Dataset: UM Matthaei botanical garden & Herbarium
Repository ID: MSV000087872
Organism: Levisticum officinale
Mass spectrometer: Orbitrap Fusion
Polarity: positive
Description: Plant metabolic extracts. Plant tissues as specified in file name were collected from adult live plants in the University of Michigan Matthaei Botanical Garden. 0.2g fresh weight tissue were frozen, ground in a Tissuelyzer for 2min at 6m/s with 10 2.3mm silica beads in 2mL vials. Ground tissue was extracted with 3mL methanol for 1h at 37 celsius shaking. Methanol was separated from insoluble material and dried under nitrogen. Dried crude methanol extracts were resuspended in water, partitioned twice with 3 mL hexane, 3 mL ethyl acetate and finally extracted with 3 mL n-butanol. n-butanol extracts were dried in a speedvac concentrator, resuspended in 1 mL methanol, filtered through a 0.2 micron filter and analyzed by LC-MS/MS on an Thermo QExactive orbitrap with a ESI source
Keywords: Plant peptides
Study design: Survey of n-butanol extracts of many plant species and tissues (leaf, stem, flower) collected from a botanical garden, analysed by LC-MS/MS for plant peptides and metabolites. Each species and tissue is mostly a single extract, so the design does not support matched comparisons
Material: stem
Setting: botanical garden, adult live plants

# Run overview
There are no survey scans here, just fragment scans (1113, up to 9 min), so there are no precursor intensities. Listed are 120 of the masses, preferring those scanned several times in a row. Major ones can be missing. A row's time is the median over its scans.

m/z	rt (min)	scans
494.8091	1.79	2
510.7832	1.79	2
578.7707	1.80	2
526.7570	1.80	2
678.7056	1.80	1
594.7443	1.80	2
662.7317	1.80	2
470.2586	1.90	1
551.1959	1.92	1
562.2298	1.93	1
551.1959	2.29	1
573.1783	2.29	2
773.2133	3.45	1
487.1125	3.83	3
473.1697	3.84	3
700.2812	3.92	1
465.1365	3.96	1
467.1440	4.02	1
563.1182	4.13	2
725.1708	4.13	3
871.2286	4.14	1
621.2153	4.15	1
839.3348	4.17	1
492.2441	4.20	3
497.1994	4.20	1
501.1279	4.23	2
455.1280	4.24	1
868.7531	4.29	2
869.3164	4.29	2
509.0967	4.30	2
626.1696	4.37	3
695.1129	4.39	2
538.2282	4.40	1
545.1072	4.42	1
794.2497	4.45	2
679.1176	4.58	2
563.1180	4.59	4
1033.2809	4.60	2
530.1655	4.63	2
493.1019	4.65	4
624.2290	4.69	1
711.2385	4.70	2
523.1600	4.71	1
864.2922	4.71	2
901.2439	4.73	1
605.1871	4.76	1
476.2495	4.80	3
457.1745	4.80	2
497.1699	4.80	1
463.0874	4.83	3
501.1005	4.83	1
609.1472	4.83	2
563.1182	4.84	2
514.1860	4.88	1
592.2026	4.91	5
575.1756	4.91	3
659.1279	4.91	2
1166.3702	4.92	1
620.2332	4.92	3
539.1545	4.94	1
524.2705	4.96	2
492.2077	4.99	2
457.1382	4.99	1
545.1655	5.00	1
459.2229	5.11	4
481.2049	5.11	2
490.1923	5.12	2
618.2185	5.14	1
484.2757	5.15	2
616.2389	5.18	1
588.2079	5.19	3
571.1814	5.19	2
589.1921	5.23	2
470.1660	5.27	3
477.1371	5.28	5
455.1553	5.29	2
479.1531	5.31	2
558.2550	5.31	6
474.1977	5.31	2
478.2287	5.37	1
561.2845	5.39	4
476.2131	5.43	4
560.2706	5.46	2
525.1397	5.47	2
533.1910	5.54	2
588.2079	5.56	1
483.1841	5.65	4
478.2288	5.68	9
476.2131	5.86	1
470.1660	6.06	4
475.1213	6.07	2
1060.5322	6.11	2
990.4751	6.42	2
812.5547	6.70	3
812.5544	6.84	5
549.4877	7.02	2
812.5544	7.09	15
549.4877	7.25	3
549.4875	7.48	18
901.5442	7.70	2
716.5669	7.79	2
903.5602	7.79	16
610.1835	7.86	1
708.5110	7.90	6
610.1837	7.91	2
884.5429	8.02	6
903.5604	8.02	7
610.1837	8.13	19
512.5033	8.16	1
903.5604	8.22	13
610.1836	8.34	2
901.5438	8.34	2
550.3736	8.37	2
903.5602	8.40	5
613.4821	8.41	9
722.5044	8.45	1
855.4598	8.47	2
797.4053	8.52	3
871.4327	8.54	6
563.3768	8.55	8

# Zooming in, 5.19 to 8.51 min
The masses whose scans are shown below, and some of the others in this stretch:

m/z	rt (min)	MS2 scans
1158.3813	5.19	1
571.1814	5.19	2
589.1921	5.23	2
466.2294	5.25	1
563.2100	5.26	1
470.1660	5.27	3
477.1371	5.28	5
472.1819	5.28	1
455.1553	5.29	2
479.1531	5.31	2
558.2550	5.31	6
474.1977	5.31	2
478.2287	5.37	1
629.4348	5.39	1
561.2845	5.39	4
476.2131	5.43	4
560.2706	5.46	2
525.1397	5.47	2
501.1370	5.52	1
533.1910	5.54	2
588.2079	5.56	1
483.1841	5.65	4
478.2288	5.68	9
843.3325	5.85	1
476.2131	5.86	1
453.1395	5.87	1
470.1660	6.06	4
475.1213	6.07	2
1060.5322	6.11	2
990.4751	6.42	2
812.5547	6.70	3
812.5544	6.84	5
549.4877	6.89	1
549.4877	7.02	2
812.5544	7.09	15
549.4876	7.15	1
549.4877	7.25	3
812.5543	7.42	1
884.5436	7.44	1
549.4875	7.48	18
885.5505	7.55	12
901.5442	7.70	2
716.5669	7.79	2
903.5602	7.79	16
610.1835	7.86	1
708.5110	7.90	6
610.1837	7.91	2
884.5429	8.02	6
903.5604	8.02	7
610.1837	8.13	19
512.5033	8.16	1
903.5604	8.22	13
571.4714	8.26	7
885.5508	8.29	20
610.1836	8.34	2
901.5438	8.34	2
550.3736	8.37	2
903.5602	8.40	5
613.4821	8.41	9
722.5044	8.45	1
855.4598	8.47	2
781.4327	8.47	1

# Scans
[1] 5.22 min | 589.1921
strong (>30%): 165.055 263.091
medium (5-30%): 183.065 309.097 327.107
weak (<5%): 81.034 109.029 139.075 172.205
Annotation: Ion C29H33O13+, likely [M+H]+ of C29H32O13; structure open. Likely class: Tannins.
Ranked candidates for C29H32O13 [M+H]+:
- 0.16 COc1ccc(C(=O)OCC2OC(OC(C)(C)C3Cc4cc5ccc(=O)oc5c(O)c4O3)C(O)C(O)C2O)cc1OC (in silico)
- 0.03 COc1cc(C)c(-c2cc(OC)cc(=O)o2)c(OC2OC(COC(=O)c3ccc(OC)c(OC)c3)C(O)C(O)C2O)c1 (in silico)
- 0.81 other
Annotated peaks:
- 327.107: C15H19O8+
- 309.097: C15H17O7+
- 263.091: C14H15O5+
- 183.065: C9H11O4+
- 165.055: C9H9O3+
- 139.075: C8H11O2+

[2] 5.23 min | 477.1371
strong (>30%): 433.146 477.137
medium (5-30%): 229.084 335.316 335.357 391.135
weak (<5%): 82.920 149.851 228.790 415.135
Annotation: Ion C21H26NaO11+, likely [M+Na]+ of C21H26O11; structure open.
Annotated peaks:
- 477.137: precursor
- 433.146: C20H26NaO9+ (CO2 lost)
- 415.135: C20H24NaO8+ (CH2O3 lost)
- 391.135: C18H24NaO8+ (C3H2O3 lost)
- 229.084: C12H14NaO3+

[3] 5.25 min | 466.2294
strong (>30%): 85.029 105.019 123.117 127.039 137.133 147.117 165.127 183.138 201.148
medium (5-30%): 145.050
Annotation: Ion C20H36NO11+, likely [M+NH4]+ of C20H32O11; structure open.
Annotated peaks:
- 201.148: C11H21O3+
- 183.138: C11H19O2+
- 165.127: C11H17O+
- 147.117: C11H15+
- 145.050: C6H9O4+
- 137.133: C10H17+
- 127.039: C6H7O3+
- 123.117: C9H15+
- 105.019: C3H5O4+
- 85.029: C4H5O2+

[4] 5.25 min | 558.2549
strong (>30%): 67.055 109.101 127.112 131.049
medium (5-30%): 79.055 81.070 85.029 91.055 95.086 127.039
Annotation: Ion C26H40NO12+, likely [M+NH4]+ of C26H36O12; structure open.
Annotated peaks:
- 131.049: C9H7O+
- 127.112: C8H15O+
- 127.039: C6H7O3+
- 109.101: C8H13+
- 95.086: C7H11+
- 91.055: C7H7+
- 85.029: C4H5O2+
- 81.070: C6H9+
- 79.055: C6H7+
- 67.055: C5H7+

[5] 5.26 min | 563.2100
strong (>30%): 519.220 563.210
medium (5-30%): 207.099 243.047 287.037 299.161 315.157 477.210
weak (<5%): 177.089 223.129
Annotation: Appears at about the same time as scan 4, and together they fit one molecule, C26H36O12, as [M+NH4]+ there and [M+Na]+ here. So this ion is probably C26H36NaO12+.
Annotated peaks:
- 563.210: precursor
- 519.220: C25H36NaO10+ (CO2 lost)
- 477.210: C23H34NaO9+ (C3H2O3 lost)
- 315.157: C17H24NaO4+
- 299.161: C17H24NaO3+
- 287.037: C9H12NaO9+
- 243.047: C8H12NaO7+
- 207.099: C10H16NaO3+
- 177.089: C9H14NaO2+

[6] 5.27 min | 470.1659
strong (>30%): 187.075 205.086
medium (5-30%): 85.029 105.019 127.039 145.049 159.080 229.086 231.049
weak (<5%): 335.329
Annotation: Ion C21H28NO11+, likely [M+NH4]+ of C21H24O11; structure open.
Ranked candidates for C21H24O11 [M+NH4]+:
- 0.21 7-Hydroxybutylidenephthalide 7-(6-malonylglucoside), CCCC=C1OC(=O)c2c(OC3OC(COC(=O)CC(=O)O)C(O)C(O)C3O)cccc21
- 0.79 other
Annotated peaks:
- 231.049: C9H11O7+
- 229.086: C14H13O3+
- 205.086: C12H13O3+
- 187.075: C12H11O2+
- 159.080: C11H11O+
- 145.049: C6H9O4+
- 127.039: C6H7O3+
- 105.019: C3H5O4+
- 85.029: C4H5O2+

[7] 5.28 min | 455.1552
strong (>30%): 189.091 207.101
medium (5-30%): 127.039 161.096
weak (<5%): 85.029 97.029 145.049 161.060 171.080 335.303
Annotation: Comes out with scan 2, and the two masses fit one molecule, C21H26O11, as [M+Na]+ there and [M+H]+ here. That would make the ion C21H27O11+.
Annotated peaks:
- 207.101: C12H15O3+
- 189.091: C12H13O2+
- 161.096: C11H13O+
- 127.039: C6H7O3+

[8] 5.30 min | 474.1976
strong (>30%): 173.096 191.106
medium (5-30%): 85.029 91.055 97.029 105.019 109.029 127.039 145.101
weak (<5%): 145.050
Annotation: Ion C21H32NO11+, likely [M+NH4]+ of C21H28O11; structure open.
Annotated peaks:
- 191.106: C12H15O2+
- 173.096: C12H13O+
- 145.101: C11H13+
- 127.039: C6H7O3+
- 109.029: C6H5O2+
- 105.019: C3H5O4+
- 97.029: C5H5O2+
- 91.055: C7H7+
- 85.029: C4H5O2+

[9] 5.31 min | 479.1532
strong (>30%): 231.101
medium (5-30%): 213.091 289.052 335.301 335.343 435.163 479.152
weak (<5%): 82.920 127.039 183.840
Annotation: Elutes with scan 8, and together they fit one molecule, C21H28O11, as [M+NH4]+ there and [M+Na]+ here. That would make the ion C21H28NaO11+.
Annotated peaks:
- 479.152: precursor
- 435.163: C20H28NaO9+ (CO2 lost)
- 289.052: C9H14NaO9+
- 231.101: C14H15O3+
- 213.091: C14H13O2+

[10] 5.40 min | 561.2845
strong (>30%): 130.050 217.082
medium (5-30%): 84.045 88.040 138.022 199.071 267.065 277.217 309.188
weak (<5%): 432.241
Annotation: Small ions: 130.050 C5H8NO3+, 88.040 C3H6NO2+, 84.045 C4H6NO+. No formula scored well. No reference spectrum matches.

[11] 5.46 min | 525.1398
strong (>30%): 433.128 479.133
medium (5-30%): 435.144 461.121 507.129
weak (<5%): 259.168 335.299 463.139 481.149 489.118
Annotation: Mass differences fit H2O to 507.129, CH2O2 to 479.133. Tentative formulas, best first: C27H25O11+, score 0.88. Assuming C27H25O11+: peaks explained: 507.129 C27H23O10+, 479.133 C26H23O9+, 435.144 C25H23O7+, 433.128 C25H21O7+. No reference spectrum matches.

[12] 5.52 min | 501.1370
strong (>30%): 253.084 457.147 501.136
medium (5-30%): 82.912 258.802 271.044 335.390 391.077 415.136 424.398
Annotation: Ion C23H26NaO11+, likely [M+Na]+ of C23H26O11; structure open.
Annotated peaks:
- 501.136: precursor
- 457.147: C22H26NaO9+ (CO2 lost)
- 415.136: C20H24NaO8+ (C3H2O3 lost)
- 253.084: C14H14NaO3+

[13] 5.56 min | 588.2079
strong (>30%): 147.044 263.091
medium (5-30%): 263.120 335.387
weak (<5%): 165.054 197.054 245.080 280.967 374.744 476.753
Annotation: [M+NH4]+ of C29H30O12; a weak lead is Apiumoside, CC(C)(OC1OC(COC(=O)C=Cc2ccc(O)cc2)C(O)C(O)C1O)C1Cc2cc3ccc(=O)oc3c(O)c2O1 or something close to it.
Ranked candidates for C29H30O12 [M+NH4]+:
- 0.22 Apiumoside, CC(C)(OC1OC(COC(=O)C=Cc2ccc(O)cc2)C(O)C(O)C1O)C1Cc2cc3ccc(=O)oc3c(O)c2O1
- 0.78 other
Annotated peaks:
- 263.091: C14H15O5+
- 165.054: C9H9O3+
- 147.044: C9H7O2+

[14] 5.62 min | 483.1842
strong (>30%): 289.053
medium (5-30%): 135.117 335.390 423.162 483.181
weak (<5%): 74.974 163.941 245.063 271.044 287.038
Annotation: Ion C21H32NaO11+, likely [M+Na]+ of C21H32O11; structure open.
Annotated peaks:
- 483.181: precursor
- 423.162: C19H28NaO9+ (C2H4O2 lost)
- 289.053: C9H14NaO9+
- 135.117: C10H15+

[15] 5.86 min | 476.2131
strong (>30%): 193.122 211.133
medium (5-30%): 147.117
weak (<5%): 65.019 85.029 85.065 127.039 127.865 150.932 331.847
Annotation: Tentative composition C21H34NO11+.
Annotated peaks:
- 211.133: C12H19O3+
- 193.122: C12H17O2+
- 147.117: C11H15+

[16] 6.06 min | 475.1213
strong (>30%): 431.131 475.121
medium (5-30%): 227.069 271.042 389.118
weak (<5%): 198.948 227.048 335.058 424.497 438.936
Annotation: Ion C21H24NaO11+, likely [M+Na]+ of C21H24O11; structure open.
Annotated peaks:
- 475.121: precursor
- 431.131: C20H24NaO9+ (CO2 lost)
- 335.058: C10H16NaO11+
- 271.042: C9H12NaO8+
- 227.069: C12H12NaO3+
- 198.948: C4NaO8+

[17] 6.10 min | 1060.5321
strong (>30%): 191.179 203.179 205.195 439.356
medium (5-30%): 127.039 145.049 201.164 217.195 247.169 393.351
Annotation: Ion C51H82NO22+, likely [M+NH4]+ of C51H78O22; structure open. Likely class: Prenol lipids.
Annotated peaks:
- 439.356: C30H47O2+
- 393.351: C29H45+
- 247.169: C16H23O2+
- 217.195: C16H25+
- 205.195: C15H25+
- 203.179: C15H23+
- 201.164: C15H21+
- 191.179: C14H23+
- 145.049: C6H9O4+
- 127.039: C6H7O3+

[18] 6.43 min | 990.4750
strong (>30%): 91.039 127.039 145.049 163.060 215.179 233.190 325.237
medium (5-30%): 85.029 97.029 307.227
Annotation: Small ions: 97.029 C5H5O2+, 91.039 C3H7O3+, 85.029 C4H5O2+. No formula scored well. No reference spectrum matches.

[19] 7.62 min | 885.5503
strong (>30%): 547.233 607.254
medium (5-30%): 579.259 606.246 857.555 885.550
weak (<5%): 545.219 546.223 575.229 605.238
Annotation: [M+H]+ of C55H72N4O6; a weak lead is Pheophytin-b, C=Cc1c(C)c2cc3nc(c4c5[nH]c(cc6nc(cc1[nH]2)C(C=O)=C6CC)c(C)c5C(=O)C4C(=O)OC)C(CCC(=O)OCC=C(C)CCCC(C)CCCC(C)CCCC(C)C)C3C or something close to it. Likely class: Tetrapyrroles and derivatives.
Annotated peaks:
- 885.550: precursor
- 857.555: C54H73N4O5+ (CO lost)
- 607.254: C35H35N4O6+
- 606.246: C35H34N4O6+•
- 579.259: C34H35N4O5+
- 547.233: C33H31N4O4+

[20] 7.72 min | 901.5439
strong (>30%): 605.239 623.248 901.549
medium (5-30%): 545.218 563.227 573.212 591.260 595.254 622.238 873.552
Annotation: Tentative composition C55H73N4O7+.
Ranked candidates for C55H72N4O7 [M+H]+:
- 0.43 C=Cc1c(C)c2cc3nc(c4c5[nH]c(cc6nc(cc1[nH]2)C(C=O)=C6CC)c(C)c5C(=O)C4(O)C(=O)OC)C(CCC(=O)OCC=C(C)CCCC(C)CCCC(C)CCCC(C)C)C3C
- 0.57 other
Annotated peaks:
- 901.549: precursor
- 873.552: C54H73N4O6+ (CO lost)
- 623.248: C35H35N4O7+
- 605.239: C35H33N4O6+
- 595.254: C34H35N4O6+
- 591.260: C35H35N4O5+
- 573.212: C34H29N4O5+
- 563.227: C33H31N4O5+
- 545.218: C33H29N4O4+

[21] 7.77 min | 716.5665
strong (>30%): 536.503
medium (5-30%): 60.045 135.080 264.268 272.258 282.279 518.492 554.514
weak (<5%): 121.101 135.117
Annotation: The ion is C40H78NO9+. Likely class: Sphingolipids.
Annotated peaks:
- 554.514: C34H68NO4+
- 536.503: C34H66NO3+
- 518.492: C34H64NO2+
- 282.279: C18H36NO+
- 272.258: C16H34NO2+
- 264.268: C18H34N+
- 135.080: C9H11O+
- 121.101: C9H13+
- 60.045: C2H6NO+

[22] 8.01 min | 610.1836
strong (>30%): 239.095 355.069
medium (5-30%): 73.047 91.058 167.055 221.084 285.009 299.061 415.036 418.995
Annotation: Reads as siloxane background ion.

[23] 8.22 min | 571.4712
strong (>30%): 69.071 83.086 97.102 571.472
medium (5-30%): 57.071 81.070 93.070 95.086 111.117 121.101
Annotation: Tentative composition C37H63O4+.
Annotated peaks:
- 571.472: precursor
- 121.101: C9H13+
- 111.117: C8H15+
- 97.102: C7H13+
- 95.086: C7H11+
- 93.070: C7H9+
- 83.086: C6H11+
- 81.070: C6H9+
- 69.071: C5H9+
- 57.071: C4H9+

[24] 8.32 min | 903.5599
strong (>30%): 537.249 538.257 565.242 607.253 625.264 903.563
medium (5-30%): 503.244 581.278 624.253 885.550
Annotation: [M+H]+ of C55H74N4O7; a weak lead is C=Cc1c(C)c2cc3nc(c4c5nc(cc6[nH]c(cc1[nH]2)c(C)c6CC)C(C)=C5C(=O)OC4(O)C(=O)OC)C(CCC(=O)OCC=C(C)CCCC(C)CCCC(C)CCCC(C)C)C3C or something close to it. Likely class: Tetrapyrroles and derivatives.
Annotated peaks:
- 903.563: precursor
- 885.550: C55H73N4O6+ (H2O lost)
- 625.264: C35H37N4O7+
- 607.253: C35H35N4O6+
- 581.278: C34H37N4O5+
- 565.242: C33H33N4O5+
- 537.249: C32H33N4O4+

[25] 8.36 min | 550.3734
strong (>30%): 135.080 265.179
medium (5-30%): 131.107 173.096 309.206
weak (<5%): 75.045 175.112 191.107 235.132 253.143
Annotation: Tentatively CCCCOCCOCC(O)COc1ccc(C(C)(C)c2ccc(OCC(O)COCCCC)cc2)cc1 (C31H48O7, [M+NH4]+). Likely class: Benzene and substituted derivatives.
Ranked candidates for C31H48O7 [M+NH4]+:
- 0.65 CCCCOCCOCC(O)COc1ccc(C(C)(C)c2ccc(OCC(O)COCCCC)cc2)cc1
- 0.03 CC(C)COCCOCC(O)COc1ccc(C(C)(C)c2ccc(OCC(O)COCC(C)C)cc2)cc1 (in silico)
- 0.32 other
Annotated peaks:
- 309.206: C18H29O4+
- 265.179: C16H25O3+
- 253.143: C14H21O4+
- 173.096: C12H13O+
- 135.080: C9H11O+
- 131.107: C7H15O2+

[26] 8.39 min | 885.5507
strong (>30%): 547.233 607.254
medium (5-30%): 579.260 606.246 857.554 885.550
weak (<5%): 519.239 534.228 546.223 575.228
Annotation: [M+H]+ of C55H72N4O6; a weak lead is Pheophytin-b, C=Cc1c(C)c2cc3nc(c4c5[nH]c(cc6nc(cc1[nH]2)C(C=O)=C6CC)c(C)c5C(=O)C4C(=O)OC)C(CCC(=O)OCC=C(C)CCCC(C)CCCC(C)CCCC(C)C)C3C or something close to it. Likely class: Tetrapyrroles and derivatives.
Annotated peaks:
- 885.550: precursor
- 857.554: C54H73N4O5+ (CO lost)
- 607.254: C35H35N4O6+
- 606.246: C35H34N4O6+•
- 579.260: C34H35N4O5+
- 547.233: C33H31N4O4+

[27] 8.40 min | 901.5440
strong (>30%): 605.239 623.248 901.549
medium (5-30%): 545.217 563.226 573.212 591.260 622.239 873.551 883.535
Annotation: Tentative composition C55H73N4O7+.
Ranked candidates for C55H72N4O7 [M+H]+:
- 0.43 C=Cc1c(C)c2cc3nc(c4c5[nH]c(cc6nc(cc1[nH]2)C(C=O)=C6CC)c(C)c5C(=O)C4(O)C(=O)OC)C(CCC(=O)OCC=C(C)CCCC(C)CCCC(C)CCCC(C)C)C3C
- 0.57 other
Annotated peaks:
- 901.549: precursor
- 883.535: C55H71N4O6+ (H2O lost)
- 873.551: C54H73N4O6+ (CO lost)
- 623.248: C35H35N4O7+
- 605.239: C35H33N4O6+
- 591.260: C35H35N4O5+
- 573.212: C34H29N4O5+
- 545.217: C33H29N4O4+

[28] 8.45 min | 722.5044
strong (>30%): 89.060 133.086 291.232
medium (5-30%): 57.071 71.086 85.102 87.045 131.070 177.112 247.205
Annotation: [M+NH4]+ of C37H68O12; a weak lead is CCCCCCCCCc1ccc(OCCOCCOCCOCCOCCOCCOCCOCCOCCOCCOCCO)cc1 or something close to it. Likely class: Phenol ethers.
Ranked candidates for C37H68O12 [M+NH4]+:
- 0.37 CCCCCCCCCc1ccc(OCCOCCOCCOCCOCCOCCOCCOCCOCCOCCOCCO)cc1
- 0.11 CCCCCCC(C)(C)c1ccc(OCCOCCOCCOCCOCCOCCOCCOCCOCCOCCOCCO)cc1
- 0.06 CCC(C)CCC(CC)c1ccc(OCCOCCOCCOCCOCCOCCOCCOCCOCCOCCOCCO)cc1
- 0.46 other
Annotated peaks:
- 291.232: C19H31O2+
- 247.205: C17H27O+
- 177.112: C8H17O4+
- 133.086: C6H13O3+
- 131.070: C6H11O3+
- 89.060: C4H9O2+
- 87.045: C4H7O2+
- 85.102: C6H13+
- 71.086: C5H11+
- 57.071: C4H9+

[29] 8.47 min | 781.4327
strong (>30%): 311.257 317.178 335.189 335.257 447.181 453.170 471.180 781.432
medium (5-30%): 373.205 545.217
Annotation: No formula scored well. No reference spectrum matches.

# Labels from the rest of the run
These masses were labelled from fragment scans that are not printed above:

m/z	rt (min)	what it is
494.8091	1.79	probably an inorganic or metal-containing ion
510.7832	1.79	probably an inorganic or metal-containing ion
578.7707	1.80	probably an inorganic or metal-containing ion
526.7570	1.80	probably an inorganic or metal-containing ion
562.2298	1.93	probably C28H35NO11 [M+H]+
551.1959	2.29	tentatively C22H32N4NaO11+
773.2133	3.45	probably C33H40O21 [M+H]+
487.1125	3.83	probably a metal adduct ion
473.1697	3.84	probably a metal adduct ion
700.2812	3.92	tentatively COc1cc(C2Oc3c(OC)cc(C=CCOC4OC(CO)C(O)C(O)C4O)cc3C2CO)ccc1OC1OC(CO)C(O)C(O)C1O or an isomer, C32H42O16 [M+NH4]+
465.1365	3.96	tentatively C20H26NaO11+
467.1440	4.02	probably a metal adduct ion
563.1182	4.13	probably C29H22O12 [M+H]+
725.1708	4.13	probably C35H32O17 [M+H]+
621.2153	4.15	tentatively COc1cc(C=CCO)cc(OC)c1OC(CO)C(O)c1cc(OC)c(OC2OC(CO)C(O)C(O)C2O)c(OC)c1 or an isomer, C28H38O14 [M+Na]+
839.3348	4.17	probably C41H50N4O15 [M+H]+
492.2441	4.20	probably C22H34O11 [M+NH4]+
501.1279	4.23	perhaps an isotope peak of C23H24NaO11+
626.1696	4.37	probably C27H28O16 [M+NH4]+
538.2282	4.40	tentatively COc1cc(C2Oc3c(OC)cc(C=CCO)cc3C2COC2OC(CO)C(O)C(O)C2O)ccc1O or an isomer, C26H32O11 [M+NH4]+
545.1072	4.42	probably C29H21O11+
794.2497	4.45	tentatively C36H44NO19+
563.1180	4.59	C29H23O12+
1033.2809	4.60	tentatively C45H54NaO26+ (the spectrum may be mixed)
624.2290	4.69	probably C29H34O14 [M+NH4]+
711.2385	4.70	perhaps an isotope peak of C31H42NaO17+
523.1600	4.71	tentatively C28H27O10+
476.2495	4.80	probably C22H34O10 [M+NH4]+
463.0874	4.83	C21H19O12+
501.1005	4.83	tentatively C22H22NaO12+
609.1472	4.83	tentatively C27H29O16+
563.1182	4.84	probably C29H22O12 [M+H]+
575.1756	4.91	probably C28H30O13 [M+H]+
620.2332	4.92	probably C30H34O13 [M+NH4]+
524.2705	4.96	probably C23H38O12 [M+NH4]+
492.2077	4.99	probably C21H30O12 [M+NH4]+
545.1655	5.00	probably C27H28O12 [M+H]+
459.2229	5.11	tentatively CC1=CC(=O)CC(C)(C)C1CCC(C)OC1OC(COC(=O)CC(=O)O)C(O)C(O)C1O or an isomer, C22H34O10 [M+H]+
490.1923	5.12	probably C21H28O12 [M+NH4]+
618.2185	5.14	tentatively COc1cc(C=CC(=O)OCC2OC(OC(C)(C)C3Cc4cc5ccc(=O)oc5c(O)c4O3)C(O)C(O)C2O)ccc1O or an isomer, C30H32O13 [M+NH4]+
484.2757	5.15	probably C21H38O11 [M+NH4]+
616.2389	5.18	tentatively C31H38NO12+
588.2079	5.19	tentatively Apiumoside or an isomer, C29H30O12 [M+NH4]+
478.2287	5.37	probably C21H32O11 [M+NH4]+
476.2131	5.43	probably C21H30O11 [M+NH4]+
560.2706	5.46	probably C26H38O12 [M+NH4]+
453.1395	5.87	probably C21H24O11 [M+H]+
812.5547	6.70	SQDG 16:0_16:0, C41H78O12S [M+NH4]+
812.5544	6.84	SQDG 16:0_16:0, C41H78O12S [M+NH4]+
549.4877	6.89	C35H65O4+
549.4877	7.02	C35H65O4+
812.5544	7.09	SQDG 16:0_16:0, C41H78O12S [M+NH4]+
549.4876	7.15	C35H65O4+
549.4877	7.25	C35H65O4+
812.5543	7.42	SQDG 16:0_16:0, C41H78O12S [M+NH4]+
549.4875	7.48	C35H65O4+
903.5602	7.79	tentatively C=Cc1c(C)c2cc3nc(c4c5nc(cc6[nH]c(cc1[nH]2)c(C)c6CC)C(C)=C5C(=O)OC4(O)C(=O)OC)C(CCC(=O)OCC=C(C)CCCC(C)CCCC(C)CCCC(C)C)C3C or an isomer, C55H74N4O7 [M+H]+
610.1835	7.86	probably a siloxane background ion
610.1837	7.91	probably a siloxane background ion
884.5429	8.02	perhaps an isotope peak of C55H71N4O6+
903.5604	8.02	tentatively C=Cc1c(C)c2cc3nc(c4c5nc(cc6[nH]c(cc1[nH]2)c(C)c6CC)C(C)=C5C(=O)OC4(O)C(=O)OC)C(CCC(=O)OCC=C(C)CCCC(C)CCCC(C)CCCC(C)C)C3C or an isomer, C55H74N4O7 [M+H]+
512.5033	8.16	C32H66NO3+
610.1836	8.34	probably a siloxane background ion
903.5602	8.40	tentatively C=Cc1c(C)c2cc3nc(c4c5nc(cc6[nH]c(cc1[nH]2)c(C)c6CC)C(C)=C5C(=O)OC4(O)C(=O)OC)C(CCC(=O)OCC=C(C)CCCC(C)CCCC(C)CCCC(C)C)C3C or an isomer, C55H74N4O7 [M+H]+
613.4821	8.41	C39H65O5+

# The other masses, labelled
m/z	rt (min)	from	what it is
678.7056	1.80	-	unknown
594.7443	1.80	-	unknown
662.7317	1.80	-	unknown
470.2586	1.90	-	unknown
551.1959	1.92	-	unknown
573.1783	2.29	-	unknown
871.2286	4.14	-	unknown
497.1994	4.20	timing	probably [M+Na]+ of the molecule that gives 492.2441 (C22H34O11)
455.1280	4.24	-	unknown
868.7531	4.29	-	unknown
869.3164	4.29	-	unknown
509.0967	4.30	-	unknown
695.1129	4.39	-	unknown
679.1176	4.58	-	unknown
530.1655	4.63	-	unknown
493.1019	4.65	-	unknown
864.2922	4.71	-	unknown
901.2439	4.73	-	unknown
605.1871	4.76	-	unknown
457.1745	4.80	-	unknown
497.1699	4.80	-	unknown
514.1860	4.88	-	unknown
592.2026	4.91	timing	probably [M+NH4]+ of the molecule that gives 575.1756 (C28H30O13)
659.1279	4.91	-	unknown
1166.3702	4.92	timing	probably [2M+NH4]+ of the molecule that gives 575.1756 (C28H30O13)
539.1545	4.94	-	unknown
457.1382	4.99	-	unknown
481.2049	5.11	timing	probably [M+Na]+ of the molecule that gives 459.2229 (C22H34O10)
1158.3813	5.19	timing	probably [2M+NH4]+ of the molecule that gives 588.2079 (tentatively Apiumoside or an isomer)
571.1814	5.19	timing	probably [M+H]+ of the molecule that gives 588.2079 (tentatively Apiumoside or an isomer)
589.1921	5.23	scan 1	probably C29H32O13 [M+H]+
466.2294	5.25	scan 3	probably C20H32O11 [M+NH4]+
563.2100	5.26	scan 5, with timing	probably [M+Na]+ of the molecule that gives 558.2550 (C26H36O12)
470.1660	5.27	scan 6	probably C21H24O11 [M+NH4]+
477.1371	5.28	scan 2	probably C21H26O11 [M+Na]+
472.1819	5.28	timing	probably [M+NH4]+ of the molecule that gives 477.1371 (C21H26O11)
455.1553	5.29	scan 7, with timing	probably [M+H]+ of the molecule that gives 477.1371 (C21H26O11)
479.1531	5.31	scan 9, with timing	probably [M+Na]+ of the molecule that gives 474.1977 (C21H28O11)
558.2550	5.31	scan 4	probably C26H36O12 [M+NH4]+
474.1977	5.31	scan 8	probably C21H28O11 [M+NH4]+
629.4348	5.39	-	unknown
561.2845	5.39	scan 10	unknown
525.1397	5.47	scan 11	unknown
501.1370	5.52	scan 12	probably C23H26O11 [M+Na]+
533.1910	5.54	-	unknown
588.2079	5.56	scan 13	tentatively Apiumoside or an isomer, C29H30O12 [M+NH4]+
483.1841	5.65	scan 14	probably C21H32O11 [M+Na]+
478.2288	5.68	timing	probably [M+NH4]+ of the molecule that gives 483.1841 (C21H32O11)
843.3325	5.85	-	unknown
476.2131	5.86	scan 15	tentatively C21H34NO11+
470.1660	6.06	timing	probably [M+NH4]+ of the molecule that gives 475.1213 (C21H24O11)
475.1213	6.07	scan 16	probably C21H24O11 [M+Na]+
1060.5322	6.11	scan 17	probably C51H78O22 [M+NH4]+
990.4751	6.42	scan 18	unknown
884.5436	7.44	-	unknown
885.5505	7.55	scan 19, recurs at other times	tentatively Pheophytin-b or an isomer, C55H72N4O6 [M+H]+ (perhaps background, or a peak's tail)
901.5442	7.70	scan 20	tentatively C55H73N4O7+
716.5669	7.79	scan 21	C40H78NO9+
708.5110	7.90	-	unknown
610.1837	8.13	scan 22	probably a siloxane background ion
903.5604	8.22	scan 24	tentatively C=Cc1c(C)c2cc3nc(c4c5nc(cc6[nH]c(cc1[nH]2)c(C)c6CC)C(C)=C5C(=O)OC4(O)C(=O)OC)C(CCC(=O)OCC=C(C)CCCC(C)CCCC(C)CCCC(C)C)C3C or an isomer, C55H74N4O7 [M+H]+
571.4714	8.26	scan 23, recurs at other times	tentatively C37H63O4+ (perhaps background, or a peak's tail)
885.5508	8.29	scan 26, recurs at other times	tentatively Pheophytin-b or an isomer, C55H72N4O6 [M+H]+ (perhaps background, or a peak's tail)
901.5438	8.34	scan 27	tentatively C55H73N4O7+
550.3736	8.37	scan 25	tentatively CCCCOCCOCC(O)COc1ccc(C(C)(C)c2ccc(OCC(O)COCCCC)cc2)cc1, C31H48O7 [M+NH4]+, usually a lab contaminant
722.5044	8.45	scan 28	tentatively CCCCCCCCCc1ccc(OCCOCCOCCOCCOCCOCCOCCOCCOCCOCCOCCO)cc1 or an isomer, C37H68O12 [M+NH4]+, usually a lab contaminant
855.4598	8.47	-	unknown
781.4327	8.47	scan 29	unknown
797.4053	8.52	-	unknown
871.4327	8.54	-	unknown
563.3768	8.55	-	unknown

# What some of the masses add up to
- At 4.20 min, 2 masses probably come from one molecule, C22H34O11: 492.2441 [M+NH4]+ and 497.1994 [M+Na]+.
- At 4.91 min, 3 masses probably come from one molecule, C28H30O13: 575.1756 [M+H]+, 592.2026 [M+NH4]+ and 1166.3702 [2M+NH4]+.
- At 5.11 min, 2 masses probably come from one molecule, tentatively CC1=CC(=O)CC(C)(C)C1CCC(C)OC1OC(COC(=O)CC(=O)O)C(O)C(O)C1O or an isomer (C22H34O10): 459.2229 [M+H]+ and 481.2049 [M+Na]+.
- At 5.19 min, 3 masses probably come from one molecule, tentatively Apiumoside or an isomer (C29H30O12): 588.2079 [M+NH4]+, 571.1814 [M+H]+ and 1158.3813 [2M+NH4]+.
- At 5.28 min, 3 masses probably come from one molecule, C21H26O11: 477.1371 [M+Na]+, 455.1553 [M+H]+ and 472.1819 [M+NH4]+.
- At 5.31 min, 2 masses probably come from one molecule, C26H36O12: 558.2550 [M+NH4]+ and 563.2100 [M+Na]+.
- At 5.31 min, 2 masses probably come from one molecule, C21H28O11: 474.1977 [M+NH4]+ and 479.1531 [M+Na]+.
- At 5.65 min, 2 masses probably come from one molecule, C21H32O11: 483.1841 [M+Na]+ and 478.2288 [M+NH4]+.
- At 6.07 min, 2 masses probably come from one molecule, C21H24O11: 475.1213 [M+Na]+ and 470.1660 [M+NH4]+.